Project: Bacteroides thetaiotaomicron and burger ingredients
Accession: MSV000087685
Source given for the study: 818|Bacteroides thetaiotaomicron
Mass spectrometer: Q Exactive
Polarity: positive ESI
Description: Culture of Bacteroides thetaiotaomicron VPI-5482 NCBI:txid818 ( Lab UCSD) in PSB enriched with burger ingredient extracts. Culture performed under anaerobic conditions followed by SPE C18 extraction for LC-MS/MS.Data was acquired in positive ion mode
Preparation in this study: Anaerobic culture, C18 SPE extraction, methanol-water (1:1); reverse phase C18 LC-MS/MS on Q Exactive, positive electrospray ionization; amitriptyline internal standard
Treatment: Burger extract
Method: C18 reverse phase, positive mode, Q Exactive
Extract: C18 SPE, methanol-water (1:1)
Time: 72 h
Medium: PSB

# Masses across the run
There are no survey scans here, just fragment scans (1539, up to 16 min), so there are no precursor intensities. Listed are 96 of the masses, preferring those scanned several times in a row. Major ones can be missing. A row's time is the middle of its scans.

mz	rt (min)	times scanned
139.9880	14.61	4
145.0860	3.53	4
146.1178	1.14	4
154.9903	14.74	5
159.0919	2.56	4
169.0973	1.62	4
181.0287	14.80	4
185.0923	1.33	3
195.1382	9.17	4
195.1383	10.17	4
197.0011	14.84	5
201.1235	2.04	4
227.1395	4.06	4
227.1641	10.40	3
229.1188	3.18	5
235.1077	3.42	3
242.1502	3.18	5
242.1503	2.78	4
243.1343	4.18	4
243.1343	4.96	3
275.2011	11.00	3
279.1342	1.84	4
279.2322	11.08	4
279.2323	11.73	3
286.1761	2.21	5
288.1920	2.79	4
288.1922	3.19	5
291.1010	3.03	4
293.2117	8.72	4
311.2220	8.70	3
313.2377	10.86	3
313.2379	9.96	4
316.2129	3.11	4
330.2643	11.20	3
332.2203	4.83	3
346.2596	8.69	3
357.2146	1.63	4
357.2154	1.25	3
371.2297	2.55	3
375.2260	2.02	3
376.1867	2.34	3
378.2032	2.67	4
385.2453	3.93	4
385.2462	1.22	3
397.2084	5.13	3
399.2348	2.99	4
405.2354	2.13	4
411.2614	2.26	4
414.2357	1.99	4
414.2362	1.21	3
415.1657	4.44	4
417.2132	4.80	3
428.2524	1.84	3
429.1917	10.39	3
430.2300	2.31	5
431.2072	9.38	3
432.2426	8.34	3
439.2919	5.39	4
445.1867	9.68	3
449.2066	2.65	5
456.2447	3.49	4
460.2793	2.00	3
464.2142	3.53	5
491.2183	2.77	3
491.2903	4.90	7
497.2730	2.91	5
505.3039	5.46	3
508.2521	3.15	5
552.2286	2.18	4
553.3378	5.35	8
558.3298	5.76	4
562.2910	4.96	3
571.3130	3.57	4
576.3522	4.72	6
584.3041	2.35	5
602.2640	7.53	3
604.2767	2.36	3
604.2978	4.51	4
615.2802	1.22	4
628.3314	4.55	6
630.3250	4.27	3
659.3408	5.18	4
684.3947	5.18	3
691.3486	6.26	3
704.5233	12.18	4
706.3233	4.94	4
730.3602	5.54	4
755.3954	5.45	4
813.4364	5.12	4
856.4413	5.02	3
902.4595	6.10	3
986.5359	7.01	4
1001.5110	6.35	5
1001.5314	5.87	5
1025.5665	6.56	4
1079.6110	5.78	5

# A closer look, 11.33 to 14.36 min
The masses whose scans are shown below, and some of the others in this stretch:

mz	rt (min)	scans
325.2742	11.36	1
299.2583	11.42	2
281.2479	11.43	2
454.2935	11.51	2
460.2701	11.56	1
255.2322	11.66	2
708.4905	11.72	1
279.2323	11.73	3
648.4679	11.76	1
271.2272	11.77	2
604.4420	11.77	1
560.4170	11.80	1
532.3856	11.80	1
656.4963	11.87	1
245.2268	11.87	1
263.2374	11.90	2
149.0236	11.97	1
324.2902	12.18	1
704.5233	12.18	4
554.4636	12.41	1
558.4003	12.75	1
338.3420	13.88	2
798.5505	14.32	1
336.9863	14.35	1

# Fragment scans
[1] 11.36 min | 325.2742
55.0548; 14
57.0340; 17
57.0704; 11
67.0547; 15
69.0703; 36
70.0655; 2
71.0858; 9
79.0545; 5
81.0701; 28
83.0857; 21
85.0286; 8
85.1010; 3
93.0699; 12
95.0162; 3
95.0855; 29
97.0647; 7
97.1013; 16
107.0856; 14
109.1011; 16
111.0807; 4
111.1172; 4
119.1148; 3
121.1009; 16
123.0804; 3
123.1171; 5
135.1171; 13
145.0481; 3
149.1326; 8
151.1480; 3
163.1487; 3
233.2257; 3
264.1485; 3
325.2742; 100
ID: Composition C20H37O3+; not identified further. Confidence 1.00.
Fragment ions:
  55.0548 C4H7+
  57.0340 C3H5O+
  57.0704 C4H9+
  67.0547 C5H7+
  69.0703 C5H9+
  71.0858 C5H11+
  79.0545 C6H7+
  81.0701 C6H9+
  83.0857 C6H11+
  85.0286 C4H5O2+
  85.1010 C6H13+
  93.0699 C7H9+
  95.0855 C7H11+
  97.0647 C6H9O+
  97.1013 C7H13+
  107.0856 C8H11+
  109.1011 C8H13+
  111.0807 C7H11O+
  111.1172 C8H15+
  121.1009 C9H13+
  123.0804 C8H11O+
  123.1171 C9H15+
  135.1171 C10H15+
  149.1326 C11H17+
  151.1480 C11H19+
  163.1487 C12H19+
  233.2257 C17H29+ loss of C3H8O3
  325.2742 C20H37O3+ (precursor)

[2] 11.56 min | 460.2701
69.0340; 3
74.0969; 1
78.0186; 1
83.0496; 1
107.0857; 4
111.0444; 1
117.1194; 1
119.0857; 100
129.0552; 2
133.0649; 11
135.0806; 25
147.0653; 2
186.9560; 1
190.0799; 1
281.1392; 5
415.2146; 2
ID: Precursor ion composition C26H38NO6+; no structure assigned.
Fragment ions:
  107.0857 C8H11+
  119.0857 C9H11+
  133.0649 C9H9O+
  135.0806 C9H11O+
  281.1392 C15H21O5+

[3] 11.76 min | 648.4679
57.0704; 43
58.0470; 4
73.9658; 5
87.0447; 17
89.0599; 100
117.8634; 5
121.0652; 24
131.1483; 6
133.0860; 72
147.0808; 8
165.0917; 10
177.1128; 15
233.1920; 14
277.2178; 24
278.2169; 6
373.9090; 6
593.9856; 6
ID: Ion C34H66NO10+, likely [M+NH4]+ of C34H62O10; structure open. Confidence 0.95.
Chance of each structure for C34H62O10 [M+NH4]+:
  CCOCCOCCOCCOCCOCCOCCOCCOCCOCCOc1ccc(C(C)(C)CC(C)(C)C)cc1 (in silico) 19%
  none of these 81%
Fragment ions:
  57.0704 C4H9+
  87.0447 C4H7O2+
  121.0652 C8H9O+
  147.0808 C10H11O+
  165.0917 C10H13O2+

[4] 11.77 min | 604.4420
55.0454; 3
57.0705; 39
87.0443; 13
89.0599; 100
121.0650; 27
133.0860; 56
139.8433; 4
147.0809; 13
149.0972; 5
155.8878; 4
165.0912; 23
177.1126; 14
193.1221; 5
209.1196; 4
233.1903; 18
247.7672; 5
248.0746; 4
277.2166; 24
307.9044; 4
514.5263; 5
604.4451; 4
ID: Ion C32H62NO9+, likely [M+NH4]+ of C32H58O9; structure open. Confidence 0.96.
Chance of each structure for C32H58O9 [M+NH4]+:
  CCOCCOCCOCCOCCOCCOCCOCCOCCOc1ccc(C(C)(C)CC(C)(C)C)cc1 (in silico) 18%
  none of these 82%
Fragment ions:
  57.0705 C4H9+
  87.0443 C4H7O2+
  121.0650 C8H9O+
  147.0809 C10H11O+
  149.0972 C10H13O+
  165.0912 C10H13O2+
  193.1221 C12H17O2+
  233.1903 C16H25O+
  277.2166 C18H29O2+
  604.4451 C32H62NO9+ (precursor)

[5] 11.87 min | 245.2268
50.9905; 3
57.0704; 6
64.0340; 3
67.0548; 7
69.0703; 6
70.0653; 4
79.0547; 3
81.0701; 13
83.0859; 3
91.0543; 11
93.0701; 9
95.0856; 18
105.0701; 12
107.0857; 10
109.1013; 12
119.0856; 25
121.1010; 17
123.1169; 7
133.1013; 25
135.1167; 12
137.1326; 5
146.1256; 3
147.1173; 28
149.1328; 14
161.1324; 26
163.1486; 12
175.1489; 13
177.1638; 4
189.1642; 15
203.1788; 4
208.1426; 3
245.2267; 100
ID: Precursor ion composition C18H29+; no structure assigned.
Fragment ions:
  57.0704 C4H9+
  67.0548 C5H7+
  69.0703 C5H9+
  79.0547 C6H7+
  81.0701 C6H9+
  83.0859 C6H11+
  91.0543 C7H7+
  93.0701 C7H9+
  95.0856 C7H11+
  105.0701 C8H9+
  107.0857 C8H11+
  109.1013 C8H13+
  119.0856 C9H11+
  121.1010 C9H13+
  123.1169 C9H15+
  133.1013 C10H13+
  135.1167 C10H15+
  137.1326 C10H17+
  147.1173 C11H15+ loss of C7H14
  149.1328 C11H17+ loss of C7H12
  161.1324 C12H17+ loss of C6H12
  163.1486 C12H19+ loss of C6H10
  175.1489 C13H19+ loss of C5H10
  177.1638 C13H21+ loss of C5H8
  189.1642 C14H21+ loss of C4H8
  203.1788 C15H23+ loss of C3H6
  245.2267 C18H29+ (precursor)

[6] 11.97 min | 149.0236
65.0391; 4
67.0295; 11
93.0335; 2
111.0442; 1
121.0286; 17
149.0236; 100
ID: Composition C8H5O3+; not identified further. Confidence 1.00.
Fragment ions:
  65.0391 C5H5+ loss of C3O3
  93.0335 C6H5O+ loss of C2O2
  121.0286 C7H5O2+ loss of CO
  149.0236 C8H5O3+ (precursor)

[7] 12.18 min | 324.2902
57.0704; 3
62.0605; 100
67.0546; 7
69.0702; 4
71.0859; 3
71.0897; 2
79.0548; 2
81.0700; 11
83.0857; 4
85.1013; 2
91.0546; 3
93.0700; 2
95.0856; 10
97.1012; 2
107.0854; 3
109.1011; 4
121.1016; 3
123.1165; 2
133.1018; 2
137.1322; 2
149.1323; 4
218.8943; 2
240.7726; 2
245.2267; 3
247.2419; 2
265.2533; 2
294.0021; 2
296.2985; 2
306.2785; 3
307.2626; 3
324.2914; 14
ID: [M+H]+ of NAE 18:2, C20H37NO2. Confidence 0.97.
Fragment ions:
  62.0605 C2H8NO+
  67.0546 C5H7+
  69.0702 C5H9+
  81.0700 C6H9+
  95.0856 C7H11+
  109.1011 C8H13+
  324.2914 C20H38NO2+ (precursor)

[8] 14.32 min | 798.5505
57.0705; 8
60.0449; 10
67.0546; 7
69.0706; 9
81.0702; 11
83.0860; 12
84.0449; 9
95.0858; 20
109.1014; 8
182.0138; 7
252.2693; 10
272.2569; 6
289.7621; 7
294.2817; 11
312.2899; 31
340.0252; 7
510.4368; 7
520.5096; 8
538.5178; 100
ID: Composition C40H81NO12P+; not identified further.

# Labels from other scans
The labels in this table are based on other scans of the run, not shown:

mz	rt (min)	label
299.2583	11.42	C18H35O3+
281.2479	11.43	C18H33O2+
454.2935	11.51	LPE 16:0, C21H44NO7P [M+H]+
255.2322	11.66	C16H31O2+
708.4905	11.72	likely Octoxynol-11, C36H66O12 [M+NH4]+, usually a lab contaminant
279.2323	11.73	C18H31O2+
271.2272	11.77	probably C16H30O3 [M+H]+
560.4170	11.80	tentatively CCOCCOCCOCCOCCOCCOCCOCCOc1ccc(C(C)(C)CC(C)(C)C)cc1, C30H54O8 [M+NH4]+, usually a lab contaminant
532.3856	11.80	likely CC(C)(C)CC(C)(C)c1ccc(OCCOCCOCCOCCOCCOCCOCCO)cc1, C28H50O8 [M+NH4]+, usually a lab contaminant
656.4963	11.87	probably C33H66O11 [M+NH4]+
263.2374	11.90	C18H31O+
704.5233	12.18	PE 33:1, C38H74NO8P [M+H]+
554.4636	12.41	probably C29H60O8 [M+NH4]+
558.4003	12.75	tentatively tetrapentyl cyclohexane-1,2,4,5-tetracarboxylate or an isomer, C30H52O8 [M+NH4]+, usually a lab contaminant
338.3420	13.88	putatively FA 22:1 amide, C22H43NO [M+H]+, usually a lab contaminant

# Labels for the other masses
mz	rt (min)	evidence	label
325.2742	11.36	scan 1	C20H37O3+
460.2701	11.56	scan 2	C26H38NO6+
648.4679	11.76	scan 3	probably C34H62O10 [M+NH4]+
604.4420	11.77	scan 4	probably C32H58O9 [M+NH4]+
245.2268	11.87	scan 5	C18H29+
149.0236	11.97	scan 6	C8H5O3+
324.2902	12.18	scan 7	NAE 18:2, C20H37NO2 [M+H]+
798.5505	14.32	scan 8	probably C40H81NO12P+
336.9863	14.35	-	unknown